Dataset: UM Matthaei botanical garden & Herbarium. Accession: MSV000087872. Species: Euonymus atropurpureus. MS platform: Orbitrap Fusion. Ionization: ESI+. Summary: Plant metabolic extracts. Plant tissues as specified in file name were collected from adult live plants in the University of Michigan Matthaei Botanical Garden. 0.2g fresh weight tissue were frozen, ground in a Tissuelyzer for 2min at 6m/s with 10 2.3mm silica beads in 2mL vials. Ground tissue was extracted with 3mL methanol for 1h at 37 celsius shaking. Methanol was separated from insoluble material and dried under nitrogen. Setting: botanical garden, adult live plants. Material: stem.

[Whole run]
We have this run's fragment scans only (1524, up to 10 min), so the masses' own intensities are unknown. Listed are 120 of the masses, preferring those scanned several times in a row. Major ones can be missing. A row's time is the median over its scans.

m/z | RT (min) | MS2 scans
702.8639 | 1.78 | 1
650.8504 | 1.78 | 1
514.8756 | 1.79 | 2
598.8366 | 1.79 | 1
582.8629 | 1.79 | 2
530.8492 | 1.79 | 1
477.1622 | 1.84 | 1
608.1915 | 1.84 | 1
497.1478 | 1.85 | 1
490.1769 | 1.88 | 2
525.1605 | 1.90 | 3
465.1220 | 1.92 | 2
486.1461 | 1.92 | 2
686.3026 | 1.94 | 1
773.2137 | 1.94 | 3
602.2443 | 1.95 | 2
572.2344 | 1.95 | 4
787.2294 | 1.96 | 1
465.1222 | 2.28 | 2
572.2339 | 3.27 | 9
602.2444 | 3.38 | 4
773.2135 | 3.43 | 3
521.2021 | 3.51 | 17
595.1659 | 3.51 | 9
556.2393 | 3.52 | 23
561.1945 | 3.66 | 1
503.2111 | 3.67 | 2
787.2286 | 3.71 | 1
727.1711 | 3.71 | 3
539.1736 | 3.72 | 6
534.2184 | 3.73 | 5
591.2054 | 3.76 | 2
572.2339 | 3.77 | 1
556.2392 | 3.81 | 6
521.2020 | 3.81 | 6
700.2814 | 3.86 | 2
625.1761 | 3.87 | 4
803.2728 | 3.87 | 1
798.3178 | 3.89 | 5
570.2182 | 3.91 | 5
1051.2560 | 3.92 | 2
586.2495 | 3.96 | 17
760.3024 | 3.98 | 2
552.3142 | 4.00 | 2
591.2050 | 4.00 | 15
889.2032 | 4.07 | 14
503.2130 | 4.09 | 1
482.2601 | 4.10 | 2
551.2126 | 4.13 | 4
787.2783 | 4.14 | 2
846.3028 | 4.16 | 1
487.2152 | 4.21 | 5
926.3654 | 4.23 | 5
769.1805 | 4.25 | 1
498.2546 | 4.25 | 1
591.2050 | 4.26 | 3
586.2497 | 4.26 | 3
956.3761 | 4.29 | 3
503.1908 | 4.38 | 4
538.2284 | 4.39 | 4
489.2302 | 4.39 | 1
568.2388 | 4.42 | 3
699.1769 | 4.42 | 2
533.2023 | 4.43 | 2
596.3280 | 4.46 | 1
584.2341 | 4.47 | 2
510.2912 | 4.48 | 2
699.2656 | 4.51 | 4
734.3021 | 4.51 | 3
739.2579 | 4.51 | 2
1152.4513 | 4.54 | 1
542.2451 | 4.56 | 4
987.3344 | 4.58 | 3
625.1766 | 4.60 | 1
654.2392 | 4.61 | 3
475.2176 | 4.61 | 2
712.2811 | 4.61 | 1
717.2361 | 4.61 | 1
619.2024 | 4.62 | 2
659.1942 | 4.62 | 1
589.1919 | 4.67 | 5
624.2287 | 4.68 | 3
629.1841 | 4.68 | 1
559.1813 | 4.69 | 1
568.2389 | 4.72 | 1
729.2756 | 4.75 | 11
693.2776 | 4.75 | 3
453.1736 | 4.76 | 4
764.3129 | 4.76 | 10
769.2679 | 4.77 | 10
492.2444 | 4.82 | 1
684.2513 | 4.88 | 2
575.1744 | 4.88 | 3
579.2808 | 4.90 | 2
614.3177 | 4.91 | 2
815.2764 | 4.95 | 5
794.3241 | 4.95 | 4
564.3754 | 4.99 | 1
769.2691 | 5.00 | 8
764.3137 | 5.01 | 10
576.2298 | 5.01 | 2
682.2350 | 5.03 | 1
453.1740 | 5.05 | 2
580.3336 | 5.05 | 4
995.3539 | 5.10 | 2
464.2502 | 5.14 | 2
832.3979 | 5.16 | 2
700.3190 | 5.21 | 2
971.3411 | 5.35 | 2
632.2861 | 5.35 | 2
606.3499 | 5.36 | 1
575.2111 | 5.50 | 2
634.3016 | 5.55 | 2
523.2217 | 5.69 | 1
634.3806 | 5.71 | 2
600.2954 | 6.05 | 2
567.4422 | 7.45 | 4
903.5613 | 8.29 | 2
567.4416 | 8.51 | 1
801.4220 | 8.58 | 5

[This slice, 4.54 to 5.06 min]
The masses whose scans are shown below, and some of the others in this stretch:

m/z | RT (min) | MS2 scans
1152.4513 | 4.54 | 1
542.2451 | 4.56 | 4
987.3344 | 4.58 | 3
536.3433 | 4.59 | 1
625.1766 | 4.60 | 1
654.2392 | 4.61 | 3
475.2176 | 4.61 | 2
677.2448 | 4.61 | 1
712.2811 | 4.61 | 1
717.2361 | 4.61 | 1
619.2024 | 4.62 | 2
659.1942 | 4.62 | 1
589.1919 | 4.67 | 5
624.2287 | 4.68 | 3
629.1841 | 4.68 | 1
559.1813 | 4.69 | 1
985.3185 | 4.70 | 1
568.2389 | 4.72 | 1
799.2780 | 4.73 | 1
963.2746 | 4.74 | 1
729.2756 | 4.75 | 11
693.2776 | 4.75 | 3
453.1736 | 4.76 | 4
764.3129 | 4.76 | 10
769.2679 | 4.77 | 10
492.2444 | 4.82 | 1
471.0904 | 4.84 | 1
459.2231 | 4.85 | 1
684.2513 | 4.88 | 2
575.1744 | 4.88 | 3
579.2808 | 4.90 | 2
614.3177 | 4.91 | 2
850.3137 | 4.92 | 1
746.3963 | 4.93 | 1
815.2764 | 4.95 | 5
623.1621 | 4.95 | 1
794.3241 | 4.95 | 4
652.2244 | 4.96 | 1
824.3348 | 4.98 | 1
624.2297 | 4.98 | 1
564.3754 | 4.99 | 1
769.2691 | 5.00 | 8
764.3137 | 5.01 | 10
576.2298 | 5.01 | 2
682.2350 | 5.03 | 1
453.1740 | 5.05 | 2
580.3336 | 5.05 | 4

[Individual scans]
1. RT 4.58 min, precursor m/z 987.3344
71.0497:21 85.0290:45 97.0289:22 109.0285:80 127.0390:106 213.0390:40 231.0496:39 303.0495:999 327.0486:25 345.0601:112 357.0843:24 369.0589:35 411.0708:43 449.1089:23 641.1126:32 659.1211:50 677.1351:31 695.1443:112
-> Ion formula probably C44H59O25+. Another ion of the same compound would help confirm this.
Fragment ions: m/z 85.0290 C4H5O2+; m/z 109.0285 C6H5O2+; m/z 127.0390 C6H7O3+; m/z 303.0495 C15H11O7+; m/z 345.0601 C17H13O8+; m/z 411.0708 C21H15O9+; m/z 695.1443 C30H31O19+

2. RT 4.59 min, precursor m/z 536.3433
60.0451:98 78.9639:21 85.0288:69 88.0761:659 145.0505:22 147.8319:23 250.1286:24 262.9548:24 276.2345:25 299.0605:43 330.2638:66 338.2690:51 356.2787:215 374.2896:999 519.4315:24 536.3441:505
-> Ion formula probably C26H50NO10+.
Fragment ions: m/z 60.0451 C2H6NO+; m/z 85.0288 C4H5O2+; m/z 88.0761 C4H10NO+; m/z 330.2638 C18H36NO4+; m/z 338.2690 C20H36NO3+; m/z 356.2787 C20H38NO4+; m/z 374.2896 C20H40NO5+; m/z 536.3441 C26H50NO10+ precursor

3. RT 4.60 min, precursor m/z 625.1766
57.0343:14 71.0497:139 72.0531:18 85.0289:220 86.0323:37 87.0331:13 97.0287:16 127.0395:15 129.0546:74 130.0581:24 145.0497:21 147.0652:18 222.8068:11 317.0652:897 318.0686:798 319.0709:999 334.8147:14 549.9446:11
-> Ion formula C28H33O16+; adduct and structure open.
Fragment ions: m/z 71.0497 C4H7O+; m/z 85.0289 C4H5O2+; m/z 129.0546 C6H9O3+; m/z 317.0652 C16H13O7+

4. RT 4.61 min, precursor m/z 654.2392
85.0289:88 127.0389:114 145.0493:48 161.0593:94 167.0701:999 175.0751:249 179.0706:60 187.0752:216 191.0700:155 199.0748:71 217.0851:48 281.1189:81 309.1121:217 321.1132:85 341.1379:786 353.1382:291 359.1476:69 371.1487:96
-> Ion C30H40NO15+, likely [M+NH4]+ of C30H36O15; structure open.
Fragment ions: m/z 85.0289 C4H5O2+; m/z 127.0389 C6H7O3+; m/z 145.0493 C6H9O4+; m/z 161.0593 C10H9O2+; m/z 167.0701 C9H11O3+; m/z 175.0751 C11H11O2+; m/z 179.0706 C10H11O3+; m/z 187.0752 C12H11O2+; m/z 191.0700 C11H11O3+; m/z 199.0748 C13H11O2+; m/z 217.0851 C13H13O3+; m/z 309.1121 C19H17O4+; m/z 321.1132 C20H17O4+; m/z 341.1379 C20H21O5+; m/z 353.1382 C21H21O5+; m/z 359.1476 C20H23O6+; m/z 371.1487 C21H23O6+

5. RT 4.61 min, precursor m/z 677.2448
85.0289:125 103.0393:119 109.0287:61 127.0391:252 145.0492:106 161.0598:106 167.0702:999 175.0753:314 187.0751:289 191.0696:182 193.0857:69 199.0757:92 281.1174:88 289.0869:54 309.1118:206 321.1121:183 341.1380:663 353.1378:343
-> Ion formula C33H41O15+; adduct and structure open.
Fragment ions: m/z 85.0289 C4H5O2+; m/z 103.0393 C4H7O3+; m/z 109.0287 C6H5O2+; m/z 127.0391 C6H7O3+; m/z 145.0492 C6H9O4+; m/z 161.0598 C10H9O2+; m/z 167.0702 C9H11O3+; m/z 175.0753 C11H11O2+; m/z 187.0751 C12H11O2+; m/z 191.0696 C11H11O3+; m/z 193.0857 C11H13O3+; m/z 199.0757 C13H11O2+; m/z 281.1174 C18H17O3+; m/z 289.0869 C19H13O3+; m/z 309.1118 C19H17O4+; m/z 321.1121 C20H17O4+; m/z 341.1380 C20H21O5+; m/z 353.1378 C21H21O5+

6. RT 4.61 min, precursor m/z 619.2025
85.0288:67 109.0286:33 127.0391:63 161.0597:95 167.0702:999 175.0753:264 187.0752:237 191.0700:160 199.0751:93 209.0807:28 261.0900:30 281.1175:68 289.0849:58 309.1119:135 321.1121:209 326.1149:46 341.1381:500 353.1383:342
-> Comes out with scan 4, and the two masses fit one molecule, C30H36O15, as [M+NH4]+ there and [M+H-H2O]+ here. So this ion is probably C30H35O14+.
Fragment ions: m/z 85.0288 C4H5O2+; m/z 127.0391 C6H7O3+; m/z 161.0597 C10H9O2+; m/z 167.0702 C9H11O3+; m/z 175.0753 C11H11O2+; m/z 187.0752 C12H11O2+; m/z 191.0700 C11H11O3+; m/z 199.0751 C13H11O2+; m/z 281.1175 C18H17O3+; m/z 289.0849 C19H13O3+; m/z 309.1119 C19H17O4+; m/z 321.1121 C20H17O4+; m/z 341.1381 C20H21O5+; m/z 353.1383 C21H21O5+

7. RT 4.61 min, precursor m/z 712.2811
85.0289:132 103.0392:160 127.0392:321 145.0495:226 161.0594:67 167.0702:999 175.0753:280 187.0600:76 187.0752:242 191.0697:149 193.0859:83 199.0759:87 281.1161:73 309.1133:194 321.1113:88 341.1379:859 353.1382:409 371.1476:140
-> Ion C33H46NO16+, likely [M+NH4]+ of C33H42O16; structure open.
Fragment ions: m/z 85.0289 C4H5O2+; m/z 103.0392 C4H7O3+; m/z 127.0392 C6H7O3+; m/z 145.0495 C6H9O4+; m/z 161.0594 C10H9O2+; m/z 167.0702 C9H11O3+; m/z 175.0753 C11H11O2+; m/z 187.0600 C8H11O5+; m/z 187.0752 C12H11O2+; m/z 191.0697 C11H11O3+; m/z 193.0859 C11H13O3+; m/z 199.0759 C13H11O2+; m/z 281.1161 C18H17O3+; m/z 309.1133 C19H17O4+; m/z 321.1113 C20H17O4+; m/z 341.1379 C20H21O5+; m/z 353.1382 C21H21O5+; m/z 371.1476 C21H23O6+

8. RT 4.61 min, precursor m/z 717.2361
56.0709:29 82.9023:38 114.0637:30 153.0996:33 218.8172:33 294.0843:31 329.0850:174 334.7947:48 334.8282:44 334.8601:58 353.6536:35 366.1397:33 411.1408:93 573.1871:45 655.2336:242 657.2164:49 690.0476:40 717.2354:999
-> Comes out with scan 7, and together they fit one molecule, C33H42O16, as [M+NH4]+ there and [M+Na]+ here. So this ion is probably C33H42NaO16+.
Fragment ions: m/z 366.1397 C29H18+•; m/z 411.1408 C21H24NaO7+; m/z 655.2336 C32H40NaO13+ (CH2O3 lost); m/z 717.2354 C33H42NaO16+ precursor

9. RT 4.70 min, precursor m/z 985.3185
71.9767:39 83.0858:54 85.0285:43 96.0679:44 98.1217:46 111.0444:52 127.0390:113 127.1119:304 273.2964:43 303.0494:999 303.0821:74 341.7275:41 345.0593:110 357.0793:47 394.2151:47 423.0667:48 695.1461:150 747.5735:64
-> Low-mass fragments fit 127.1119 C8H15O+, 127.0390 C6H7O3+, 111.0444 C6H7O2+, 83.0858 C6H11+. Formula: undetermined. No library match.

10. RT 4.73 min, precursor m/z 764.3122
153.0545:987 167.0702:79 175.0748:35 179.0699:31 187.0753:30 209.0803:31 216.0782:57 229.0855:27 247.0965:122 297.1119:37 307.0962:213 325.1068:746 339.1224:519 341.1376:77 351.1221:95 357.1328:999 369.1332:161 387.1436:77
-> [M+NH4]+ of C37H46O16; a weak lead is COc1cc(C(O)C(CO)Oc2c(OC)cc(C3Oc4c(OC)cc(C=CCO)cc4C3COC3OC(CO)C(O)C(O)C3O)cc2OC)ccc1O or something close to it. Class: 2-arylbenzofuran flavonoids.
Fragment ions: m/z 153.0545 C8H9O3+; m/z 167.0702 C9H11O3+; m/z 247.0965 C14H15O4+; m/z 307.0962 C19H15O4+; m/z 325.1068 C19H17O5+; m/z 339.1224 C20H19O5+; m/z 341.1376 C20H21O5+; m/z 351.1221 C21H19O5+; m/z 357.1328 C20H21O6+; m/z 369.1332 C21H21O6+; m/z 387.1436 C21H23O7+
Structure candidates for C37H46O16 [M+NH4]+, most likely first: COc1cc(C(O)C(CO)Oc2c(OC)cc(C3Oc4c(OC)cc(C=CCO)cc4C3COC3OC(CO)C(O)C(O)C3O)cc2OC)ccc1O 0.13; COc1cc(C(O)C(CO)Oc2c(OC)cc(C3Oc4c(OC)cc(C=CCO)cc4C3CO)cc2OC)ccc1OC1OC(CO)C(O)C(O)C1O (in silico) 0.03; other 0.84

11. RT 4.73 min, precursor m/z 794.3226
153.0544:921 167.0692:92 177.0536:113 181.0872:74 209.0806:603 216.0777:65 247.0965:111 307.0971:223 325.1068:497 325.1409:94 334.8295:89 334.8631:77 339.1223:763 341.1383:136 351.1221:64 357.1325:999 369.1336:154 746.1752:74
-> [M+NH4]+ of C38H48O17; a weak lead is COc1cc(C(O)C(CO)Oc2c(OC)cc(C3OC(c4cc(OC)c(O)c(OC)c4)C4COCC34)cc2OC)ccc1OC1OC(CO)C(O)C(O)C1O or something close to it.
Fragment ions: m/z 153.0544 C8H9O3+; m/z 177.0536 C10H9O3+; m/z 209.0806 C11H13O4+; m/z 247.0965 C14H15O4+; m/z 307.0971 C19H15O4+; m/z 325.1068 C19H17O5+; m/z 339.1223 C20H19O5+; m/z 341.1383 C20H21O5+; m/z 351.1221 C21H19O5+; m/z 357.1325 C20H21O6+; m/z 369.1336 C21H21O6+

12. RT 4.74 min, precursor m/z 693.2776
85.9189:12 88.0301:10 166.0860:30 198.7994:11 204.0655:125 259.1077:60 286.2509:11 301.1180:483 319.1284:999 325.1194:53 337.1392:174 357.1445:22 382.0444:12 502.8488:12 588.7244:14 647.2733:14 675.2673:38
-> Ion C35H41N4O11+, likely [M+H]+ of C35H40N4O11; structure open. Class: Tetrapyrroles and derivatives.
Fragment ions: m/z 204.0655 C11H10NO3+; m/z 259.1077 C14H15N2O3+; m/z 301.1180 C16H17N2O4+; m/z 319.1284 C16H19N2O5+; m/z 325.1194 C18H17N2O4+; m/z 337.1392 C16H21N2O6+
Structure candidates for C35H40N4O11 [M+H]+, most likely first: COC(=O)C1C(=O)c2c([nH]c(Cc3[nH]c(C=O)c(C)c3CCO)c2C)C1c1[nH]c(C=C2NC(=O)C(C(O)CO)=C2CO)c(C)c1CCC(=O)O (in silico) 0.11; other 0.89

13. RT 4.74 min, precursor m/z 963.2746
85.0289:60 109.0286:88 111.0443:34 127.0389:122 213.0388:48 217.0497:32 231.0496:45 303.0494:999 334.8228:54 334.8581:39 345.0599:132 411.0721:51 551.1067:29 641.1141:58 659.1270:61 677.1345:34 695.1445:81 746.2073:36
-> Ion C44H51O24+, likely [M+H]+ of C44H50O24; structure open. Class: Flavonoids.
Fragment ions: m/z 85.0289 C4H5O2+; m/z 109.0286 C6H5O2+; m/z 127.0389 C6H7O3+; m/z 213.0388 C9H9O6+; m/z 231.0496 C9H11O7+; m/z 303.0494 C15H11O7+; m/z 345.0599 C17H13O8+; m/z 411.0721 C21H15O9+; m/z 641.1141 C30H25O16+; m/z 695.1445 C30H31O19+

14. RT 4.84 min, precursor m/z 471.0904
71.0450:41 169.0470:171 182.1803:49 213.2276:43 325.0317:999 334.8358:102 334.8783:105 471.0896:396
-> [M+Na]+ of C21H20O11; a weak lead is quercitrin, CC1OC(Oc2c(-c3ccc(O)c(O)c3)oc3cc(O)cc(O)c3c2=O)C(O)C(O)C1O or something close to it. Class: Flavonoids.
Fragment ions: m/z 169.0470 C6H10NaO4+; m/z 325.0317 C15H10NaO7+; m/z 471.0896 C21H20NaO11+ precursor

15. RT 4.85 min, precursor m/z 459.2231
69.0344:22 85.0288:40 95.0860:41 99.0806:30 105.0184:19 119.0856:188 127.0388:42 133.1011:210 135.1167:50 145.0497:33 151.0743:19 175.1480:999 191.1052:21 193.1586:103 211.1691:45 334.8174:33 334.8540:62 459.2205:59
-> Ion C22H35O10+, likely [M+H]+ of C22H34O10; structure open.
Fragment ions: m/z 95.0860 C7H11+; m/z 119.0856 C9H11+; m/z 127.0388 C6H7O3+; m/z 133.1011 C10H13+; m/z 135.1167 C10H15+; m/z 175.1480 C13H19+; m/z 193.1586 C13H21O+; m/z 211.1691 C13H23O2+; m/z 459.2205 C22H35O10+ precursor

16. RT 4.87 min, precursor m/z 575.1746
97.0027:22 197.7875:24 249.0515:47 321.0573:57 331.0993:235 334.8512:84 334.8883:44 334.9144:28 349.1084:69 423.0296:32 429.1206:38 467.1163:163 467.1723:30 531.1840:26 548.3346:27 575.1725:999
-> Ion formula probably C26H32NaO13+. A better scan would help confirm this.
Fragment ions: m/z 249.0515 C14H10NaO3+; m/z 321.0573 C13H14NaO8+; m/z 331.0993 C12H20NaO9+; m/z 531.1840 C25H32NaO11+ (CO2 lost); m/z 575.1725 C26H32NaO13+ precursor

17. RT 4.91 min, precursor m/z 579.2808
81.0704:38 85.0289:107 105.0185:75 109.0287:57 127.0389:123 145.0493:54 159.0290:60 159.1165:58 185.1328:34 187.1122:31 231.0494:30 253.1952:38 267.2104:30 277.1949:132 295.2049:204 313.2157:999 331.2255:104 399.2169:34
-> Ion C30H43O11+, likely [M+H]+ of C30H42O11; structure open. Class: Steroids and steroid derivatives.
Fragment ions: m/z 85.0289 C4H5O2+; m/z 105.0185 C3H5O4+; m/z 109.0287 C6H5O2+; m/z 127.0389 C6H7O3+; m/z 145.0493 C6H9O4+; m/z 159.0290 C6H7O5+; m/z 159.1165 C12H15+; m/z 277.1949 C21H25+; m/z 295.2049 C21H27O+; m/z 313.2157 C21H29O2+; m/z 331.2255 C21H31O3+

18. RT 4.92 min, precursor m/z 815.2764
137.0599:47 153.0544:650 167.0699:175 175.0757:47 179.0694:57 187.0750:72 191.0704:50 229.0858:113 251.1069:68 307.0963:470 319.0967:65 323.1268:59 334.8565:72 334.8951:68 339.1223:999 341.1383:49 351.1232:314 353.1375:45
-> Ion formula probably C38H48NaO18+. A better scan would help confirm this.
Fragment ions: m/z 137.0599 C8H9O2+; m/z 153.0544 C8H9O3+; m/z 167.0699 C9H11O3+; m/z 175.0757 C11H11O2+; m/z 179.0694 C10H11O3+; m/z 187.0750 C12H11O2+; m/z 191.0704 C11H11O3+; m/z 229.0858 C14H13O3+; m/z 251.1069 C17H15O2+; m/z 307.0963 C19H15O4+; m/z 319.0967 C20H15O4+; m/z 339.1223 C20H19O5+; m/z 341.1383 C20H21O5+; m/z 351.1232 C21H19O5+

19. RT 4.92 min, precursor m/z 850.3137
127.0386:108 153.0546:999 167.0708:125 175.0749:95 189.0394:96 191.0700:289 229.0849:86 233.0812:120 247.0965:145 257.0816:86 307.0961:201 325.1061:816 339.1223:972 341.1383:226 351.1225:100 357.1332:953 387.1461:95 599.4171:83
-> Ion C40H52NO19+, likely [M+NH4]+ of C40H48O19; structure open.
Fragment ions: m/z 127.0386 C6H7O3+; m/z 153.0546 C8H9O3+; m/z 167.0708 C9H11O3+; m/z 175.0749 C11H11O2+; m/z 189.0394 C7H9O6+; m/z 191.0700 C11H11O3+; m/z 229.0849 C14H13O3+; m/z 233.0812 C13H13O4+; m/z 247.0965 C14H15O4+; m/z 257.0816 C15H13O4+; m/z 307.0961 C19H15O4+; m/z 325.1061 C19H17O5+; m/z 339.1223 C20H19O5+; m/z 341.1383 C20H21O5+; m/z 351.1225 C21H19O5+; m/z 357.1332 C20H21O6+

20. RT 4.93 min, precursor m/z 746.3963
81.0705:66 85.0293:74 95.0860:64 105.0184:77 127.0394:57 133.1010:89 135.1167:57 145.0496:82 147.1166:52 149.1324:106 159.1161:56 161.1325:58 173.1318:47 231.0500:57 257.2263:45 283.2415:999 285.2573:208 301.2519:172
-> Ion C36H60NO15+, likely [M+NH4]+ of C36H56O15; structure open.
Fragment ions: m/z 81.0705 C6H9+; m/z 85.0293 C4H5O2+; m/z 95.0860 C7H11+; m/z 105.0184 C3H5O4+; m/z 127.0394 C6H7O3+; m/z 133.1010 C10H13+; m/z 135.1167 C10H15+; m/z 145.0496 C6H9O4+; m/z 147.1166 C11H15+; m/z 149.1324 C11H17+; m/z 159.1161 C12H15+; m/z 161.1325 C12H17+; m/z 173.1318 C13H17+; m/z 231.0500 C9H11O7+; m/z 257.2263 C19H29+; m/z 283.2415 C21H31+; m/z 285.2573 C21H33+; m/z 301.2519 C21H33O+

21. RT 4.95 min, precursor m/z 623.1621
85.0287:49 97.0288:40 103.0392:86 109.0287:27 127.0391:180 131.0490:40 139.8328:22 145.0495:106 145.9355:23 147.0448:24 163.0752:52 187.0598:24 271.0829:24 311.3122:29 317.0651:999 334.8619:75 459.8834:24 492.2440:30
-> [M+H]+ of C28H30O16; a weak lead is COc1cc(-c2oc3cc(O)cc(O)c3c(=O)c2OC2OC(COC(=O)CC(C)(O)CC(=O)O)C(O)C(O)C2O)ccc1O or something close to it.
Fragment ions: m/z 85.0287 C4H5O2+; m/z 103.0392 C4H7O3+; m/z 127.0391 C6H7O3+; m/z 131.0490 C9H7O+; m/z 145.0495 C6H9O4+; m/z 163.0752 C10H11O2+; m/z 317.0651 C16H13O7+
Structure candidates for C28H30O16 [M+H]+, most likely first: COc1cc(-c2oc3cc(O)cc(O)c3c(=O)c2OC2OC(COC(=O)CC(C)(O)CC(=O)O)C(O)C(O)C2O)ccc1O 0.19; other 0.81

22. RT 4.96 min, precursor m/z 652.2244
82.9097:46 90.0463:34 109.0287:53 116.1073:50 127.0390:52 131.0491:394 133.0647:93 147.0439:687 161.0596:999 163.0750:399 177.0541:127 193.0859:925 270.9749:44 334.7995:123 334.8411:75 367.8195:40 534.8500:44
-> Ion formula probably C30H38NO15+. Another ion of the same compound would help confirm this.
Fragment ions: m/z 109.0287 C6H5O2+; m/z 116.1073 C6H14NO+; m/z 127.0390 C6H7O3+; m/z 131.0491 C9H7O+; m/z 133.0647 C9H9O+; m/z 147.0439 C9H7O2+; m/z 161.0596 C10H9O2+; m/z 163.0750 C10H11O2+; m/z 177.0541 C10H9O3+; m/z 193.0859 C11H13O3+

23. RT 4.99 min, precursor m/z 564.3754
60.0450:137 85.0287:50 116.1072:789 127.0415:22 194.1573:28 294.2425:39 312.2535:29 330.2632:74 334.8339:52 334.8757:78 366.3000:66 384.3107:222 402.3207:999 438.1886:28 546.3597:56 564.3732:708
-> Precursor loses C6H10O5 to 402.3207, C6H12O6 to 384.3107. Low-mass fragments fit 116.1072 C6H14NO+, 60.0450 C2H6NO+. Ranked ion formulas (unconfirmed): C28H54NO10+, score 0.48. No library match.

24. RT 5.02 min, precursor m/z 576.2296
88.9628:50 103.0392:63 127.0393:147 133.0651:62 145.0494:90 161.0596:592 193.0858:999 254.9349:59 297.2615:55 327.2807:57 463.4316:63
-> Ion C25H38NO14+, likely [M+NH4]+ of C25H34O14; structure open.
Fragment ions: m/z 103.0392 C4H7O3+; m/z 127.0393 C6H7O3+; m/z 133.0651 C9H9O+; m/z 145.0494 C6H9O4+; m/z 161.0596 C10H9O2+; m/z 193.0858 C11H13O3+

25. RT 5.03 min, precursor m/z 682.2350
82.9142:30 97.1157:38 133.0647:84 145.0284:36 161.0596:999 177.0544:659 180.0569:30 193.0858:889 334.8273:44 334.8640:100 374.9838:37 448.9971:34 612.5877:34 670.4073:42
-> Ion formula probably C35H37N3NaO10+. Another ion of the same compound would help confirm this.
Fragment ions: m/z 133.0647 C9H9O+; m/z 161.0596 C10H9O2+; m/z 177.0544 C10H9O3+; m/z 193.0858 C11H13O3+

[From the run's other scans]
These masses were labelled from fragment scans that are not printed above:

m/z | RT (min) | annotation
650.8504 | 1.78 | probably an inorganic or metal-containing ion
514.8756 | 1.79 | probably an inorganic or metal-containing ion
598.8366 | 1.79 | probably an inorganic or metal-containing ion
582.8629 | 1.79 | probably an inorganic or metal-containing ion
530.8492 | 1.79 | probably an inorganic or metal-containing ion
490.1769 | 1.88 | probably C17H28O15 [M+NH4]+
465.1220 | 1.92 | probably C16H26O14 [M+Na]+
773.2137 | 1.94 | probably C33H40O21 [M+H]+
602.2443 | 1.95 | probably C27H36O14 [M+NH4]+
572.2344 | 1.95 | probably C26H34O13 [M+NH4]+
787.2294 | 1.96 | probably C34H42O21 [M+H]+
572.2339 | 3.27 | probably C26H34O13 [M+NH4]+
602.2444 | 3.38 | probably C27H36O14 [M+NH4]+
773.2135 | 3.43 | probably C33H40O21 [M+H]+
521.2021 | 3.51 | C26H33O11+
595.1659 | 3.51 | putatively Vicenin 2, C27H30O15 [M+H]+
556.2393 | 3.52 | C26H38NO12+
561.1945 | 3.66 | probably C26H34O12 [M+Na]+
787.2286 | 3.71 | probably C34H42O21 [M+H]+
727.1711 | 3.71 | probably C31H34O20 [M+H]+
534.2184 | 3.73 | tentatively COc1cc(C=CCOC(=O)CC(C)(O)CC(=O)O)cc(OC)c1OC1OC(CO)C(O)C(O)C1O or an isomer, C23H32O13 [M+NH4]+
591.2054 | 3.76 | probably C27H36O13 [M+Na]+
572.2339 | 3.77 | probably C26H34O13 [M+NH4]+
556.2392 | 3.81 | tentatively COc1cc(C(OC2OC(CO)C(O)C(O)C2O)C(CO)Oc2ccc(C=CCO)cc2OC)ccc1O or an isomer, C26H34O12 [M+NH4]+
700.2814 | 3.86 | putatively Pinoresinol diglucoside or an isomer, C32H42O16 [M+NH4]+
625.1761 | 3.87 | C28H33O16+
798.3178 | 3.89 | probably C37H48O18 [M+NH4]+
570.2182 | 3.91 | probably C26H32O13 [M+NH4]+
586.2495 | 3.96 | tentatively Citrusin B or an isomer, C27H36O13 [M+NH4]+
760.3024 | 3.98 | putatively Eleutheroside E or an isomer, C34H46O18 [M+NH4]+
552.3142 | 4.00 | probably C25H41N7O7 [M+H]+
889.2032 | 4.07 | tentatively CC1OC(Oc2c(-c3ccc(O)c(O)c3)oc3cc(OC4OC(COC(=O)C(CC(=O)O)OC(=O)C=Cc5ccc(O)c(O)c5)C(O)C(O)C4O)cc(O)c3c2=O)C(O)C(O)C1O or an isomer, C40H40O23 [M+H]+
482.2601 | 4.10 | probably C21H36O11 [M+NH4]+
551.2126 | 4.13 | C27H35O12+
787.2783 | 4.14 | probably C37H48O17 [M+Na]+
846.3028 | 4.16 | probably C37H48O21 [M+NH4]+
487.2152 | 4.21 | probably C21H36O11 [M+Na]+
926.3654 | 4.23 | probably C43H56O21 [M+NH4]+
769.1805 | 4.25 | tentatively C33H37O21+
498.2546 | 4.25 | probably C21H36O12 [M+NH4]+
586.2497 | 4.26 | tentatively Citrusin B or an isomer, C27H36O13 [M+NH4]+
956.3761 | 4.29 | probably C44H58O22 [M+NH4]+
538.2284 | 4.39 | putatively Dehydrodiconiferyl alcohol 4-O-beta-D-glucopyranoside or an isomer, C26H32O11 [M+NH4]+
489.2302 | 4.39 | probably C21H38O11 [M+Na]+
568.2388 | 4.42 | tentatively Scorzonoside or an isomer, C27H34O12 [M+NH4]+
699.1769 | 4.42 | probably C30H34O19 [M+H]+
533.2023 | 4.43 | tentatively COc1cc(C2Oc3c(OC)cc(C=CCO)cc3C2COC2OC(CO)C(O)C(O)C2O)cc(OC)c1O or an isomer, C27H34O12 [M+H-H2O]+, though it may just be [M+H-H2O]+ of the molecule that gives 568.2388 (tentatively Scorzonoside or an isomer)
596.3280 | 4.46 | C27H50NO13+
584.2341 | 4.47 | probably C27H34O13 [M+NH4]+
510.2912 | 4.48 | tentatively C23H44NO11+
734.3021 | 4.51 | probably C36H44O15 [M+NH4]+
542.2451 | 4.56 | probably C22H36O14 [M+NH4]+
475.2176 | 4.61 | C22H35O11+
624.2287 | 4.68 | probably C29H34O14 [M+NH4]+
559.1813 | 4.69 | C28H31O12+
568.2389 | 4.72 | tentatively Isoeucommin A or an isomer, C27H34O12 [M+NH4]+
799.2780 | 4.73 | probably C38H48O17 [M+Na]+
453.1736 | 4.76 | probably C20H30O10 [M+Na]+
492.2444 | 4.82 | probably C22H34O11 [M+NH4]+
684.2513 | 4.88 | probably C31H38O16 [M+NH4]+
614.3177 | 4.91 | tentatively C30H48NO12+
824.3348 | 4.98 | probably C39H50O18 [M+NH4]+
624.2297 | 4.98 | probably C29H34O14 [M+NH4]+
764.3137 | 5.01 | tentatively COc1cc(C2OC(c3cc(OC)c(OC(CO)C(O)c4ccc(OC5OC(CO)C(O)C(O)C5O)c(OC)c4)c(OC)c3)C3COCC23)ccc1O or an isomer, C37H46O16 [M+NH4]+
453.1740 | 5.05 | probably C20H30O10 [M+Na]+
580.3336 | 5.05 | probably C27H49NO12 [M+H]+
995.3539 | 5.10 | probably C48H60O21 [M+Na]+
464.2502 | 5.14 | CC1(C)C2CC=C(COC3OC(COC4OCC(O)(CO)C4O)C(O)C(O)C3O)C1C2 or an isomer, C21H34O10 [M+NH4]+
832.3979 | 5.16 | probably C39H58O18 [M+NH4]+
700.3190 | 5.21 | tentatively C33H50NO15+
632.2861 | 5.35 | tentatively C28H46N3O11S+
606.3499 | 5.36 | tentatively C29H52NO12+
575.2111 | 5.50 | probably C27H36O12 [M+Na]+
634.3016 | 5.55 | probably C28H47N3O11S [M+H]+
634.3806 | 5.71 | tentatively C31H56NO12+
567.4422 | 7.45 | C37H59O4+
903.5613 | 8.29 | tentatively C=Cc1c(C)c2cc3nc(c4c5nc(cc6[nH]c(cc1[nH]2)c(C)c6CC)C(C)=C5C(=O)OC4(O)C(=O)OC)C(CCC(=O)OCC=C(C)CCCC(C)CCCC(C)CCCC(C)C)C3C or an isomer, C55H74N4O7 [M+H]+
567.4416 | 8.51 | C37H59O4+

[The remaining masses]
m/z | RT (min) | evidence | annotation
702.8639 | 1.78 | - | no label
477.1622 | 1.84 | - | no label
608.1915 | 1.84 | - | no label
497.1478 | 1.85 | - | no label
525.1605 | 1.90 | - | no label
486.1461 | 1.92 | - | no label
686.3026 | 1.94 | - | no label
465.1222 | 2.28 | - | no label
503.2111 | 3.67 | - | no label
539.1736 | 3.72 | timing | probably [M+Na]+ of the molecule that gives 534.2184 (C23H32O13)
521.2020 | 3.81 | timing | probably [M+H-H2O]+ of the molecule that gives 556.2392 (C26H34O12)
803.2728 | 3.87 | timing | probably [M+Na]+ of the molecule that gives 798.3178 (C37H48O18)
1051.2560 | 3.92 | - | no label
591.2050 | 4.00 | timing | probably [M+Na]+ of the molecule that gives 586.2495 (tentatively Citrusin B or an isomer)
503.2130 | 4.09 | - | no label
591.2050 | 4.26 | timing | probably [M+Na]+ of the molecule that gives 586.2497 (tentatively Citrusin B or an isomer)
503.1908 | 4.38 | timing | probably [M+H-H2O]+ of the molecule that gives 538.2284 (C26H32O11)
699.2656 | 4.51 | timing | probably [M+H-H2O]+ of the molecule that gives 734.3021 (C36H44O15)
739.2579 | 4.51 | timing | probably [M+Na]+ of the molecule that gives 734.3021 (C36H44O15)
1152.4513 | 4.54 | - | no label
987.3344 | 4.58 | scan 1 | tentatively C44H59O25+
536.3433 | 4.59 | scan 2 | tentatively C26H50NO10+
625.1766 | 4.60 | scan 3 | C28H33O16+
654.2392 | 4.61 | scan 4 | probably C30H36O15 [M+NH4]+
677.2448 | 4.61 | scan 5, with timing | probably [M+H-H2O]+ of the molecule that gives 712.2811 (C33H42O16)
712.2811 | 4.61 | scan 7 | probably C33H42O16 [M+NH4]+
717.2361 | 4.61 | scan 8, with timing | probably [M+Na]+ of the molecule that gives 712.2811 (C33H42O16)
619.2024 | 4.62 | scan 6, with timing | probably [M+H-H2O]+ of the molecule that gives 654.2392 (C30H36O15)
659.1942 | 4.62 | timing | probably [M+Na]+ of the molecule that gives 654.2392 (C30H36O15)
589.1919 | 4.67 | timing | probably [M+H-H2O]+ of the molecule that gives 624.2287 (C29H34O14)
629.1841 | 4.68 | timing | probably [M+Na]+ of the molecule that gives 624.2287 (C29H34O14)
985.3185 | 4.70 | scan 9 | no label
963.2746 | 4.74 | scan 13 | probably C44H50O24 [M+H]+
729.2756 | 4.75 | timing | probably [M+H-H2O]+ of the molecule that gives 764.3129 (C37H46O16)
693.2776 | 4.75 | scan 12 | probably C35H40N4O11 [M+H]+
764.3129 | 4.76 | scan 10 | tentatively COc1cc(C(O)C(CO)Oc2c(OC)cc(C3Oc4c(OC)cc(C=CCO)cc4C3COC3OC(CO)C(O)C(O)C3O)cc2OC)ccc1O or an isomer, C37H46O16 [M+NH4]+
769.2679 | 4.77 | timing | probably [M+Na]+ of the molecule that gives 764.3129 (C37H46O16)
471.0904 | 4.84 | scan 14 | tentatively quercitrin or an isomer, C21H20O11 [M+Na]+
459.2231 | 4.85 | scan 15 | probably C22H34O10 [M+H]+
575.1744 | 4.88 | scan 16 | tentatively C26H32NaO13+
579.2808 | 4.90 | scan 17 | probably C30H42O11 [M+H]+
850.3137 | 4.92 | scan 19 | probably C40H48O19 [M+NH4]+
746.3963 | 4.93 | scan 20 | probably C36H56O15 [M+NH4]+
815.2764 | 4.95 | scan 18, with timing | tentatively C38H48NaO18+, though it may just be [M+H-H2O]+ of the molecule that gives 850.3137 (C40H48O19)
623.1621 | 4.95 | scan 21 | tentatively COc1cc(-c2oc3cc(O)cc(O)c3c(=O)c2OC2OC(COC(=O)CC(C)(O)CC(=O)O)C(O)C(O)C2O)ccc1O or an isomer, C28H30O16 [M+H]+
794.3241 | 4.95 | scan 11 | tentatively COc1cc(C(O)C(CO)Oc2c(OC)cc(C3OC(c4cc(OC)c(O)c(OC)c4)C4COCC34)cc2OC)ccc1OC1OC(CO)C(O)C(O)C1O or an isomer, C38H48O17 [M+NH4]+
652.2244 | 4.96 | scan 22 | tentatively C30H38NO15+
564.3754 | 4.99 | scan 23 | no label
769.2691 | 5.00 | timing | probably [M+Na]+ of the molecule that gives 764.3137 (C37H46O16)
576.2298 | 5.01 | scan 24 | probably C25H34O14 [M+NH4]+
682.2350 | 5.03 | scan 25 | tentatively C35H37N3NaO10+
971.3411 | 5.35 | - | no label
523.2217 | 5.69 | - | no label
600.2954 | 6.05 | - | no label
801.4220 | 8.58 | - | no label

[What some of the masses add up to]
- At 3.73 min, 2 masses probably come from one molecule, tentatively COc1cc(C=CCOC(=O)CC(C)(O)CC(=O)O)cc(OC)c1OC1OC(CO)C(O)C(O)C1O or an isomer (C23H32O13): 534.2184 [M+NH4]+ and 539.1736 [M+Na]+.
- At 3.81 min, 2 masses probably come from one molecule, tentatively COc1cc(C(OC2OC(CO)C(O)C(O)C2O)C(CO)Oc2ccc(C=CCO)cc2OC)ccc1O or an isomer (C26H34O12): 556.2392 [M+NH4]+ and 521.2020 [M+H-H2O]+.
- At 3.89 min, 2 masses probably come from one molecule, C37H48O18: 798.3178 [M+NH4]+ and 803.2728 [M+Na]+.
- At 3.96 min, 2 masses probably come from one molecule, tentatively Citrusin B or an isomer (C27H36O13): 586.2495 [M+NH4]+ and 591.2050 [M+Na]+.
- At 4.26 min, 2 masses probably come from one molecule, tentatively Citrusin B or an isomer (C27H36O13): 586.2497 [M+NH4]+ and 591.2050 [M+Na]+.
- At 4.39 min, 2 masses probably come from one molecule, putatively Dehydrodiconiferyl alcohol 4-O-beta-D-glucopyranoside or an isomer (C26H32O11): 538.2284 [M+NH4]+ and 503.1908 [M+H-H2O]+.
- At 4.51 min, 3 masses probably come from one molecule, C36H44O15: 734.3021 [M+NH4]+, 739.2579 [M+Na]+ and 699.2656 [M+H-H2O]+.
- At 4.61 min, 3 masses probably come from one molecule, C30H36O15: 654.2392 [M+NH4]+, 659.1942 [M+Na]+ and 619.2024 [M+H-H2O]+.
- At 4.61 min, 3 masses probably come from one molecule, C33H42O16: 712.2811 [M+NH4]+, 717.2361 [M+Na]+ and 677.2448 [M+H-H2O]+.
- At 4.68 min, 3 masses probably come from one molecule, C29H34O14: 624.2287 [M+NH4]+, 629.1841 [M+Na]+ and 589.1919 [M+H-H2O]+.
- At 4.76 min, 3 masses probably come from one molecule, tentatively COc1cc(C(O)C(CO)Oc2c(OC)cc(C3Oc4c(OC)cc(C=CCO)cc4C3COC3OC(CO)C(O)C(O)C3O)cc2OC)ccc1O or an isomer (C37H46O16): 764.3129 [M+NH4]+, 769.2679 [M+Na]+ and 729.2756 [M+H-H2O]+.
- At 5.01 min, 2 masses probably come from one molecule, tentatively COc1cc(C2OC(c3cc(OC)c(OC(CO)C(O)c4ccc(OC5OC(CO)C(O)C(O)C5O)c(OC)c4)c(OC)c3)C3COCC23)ccc1O or an isomer (C37H46O16): 764.3137 [M+NH4]+ and 769.2691 [M+Na]+.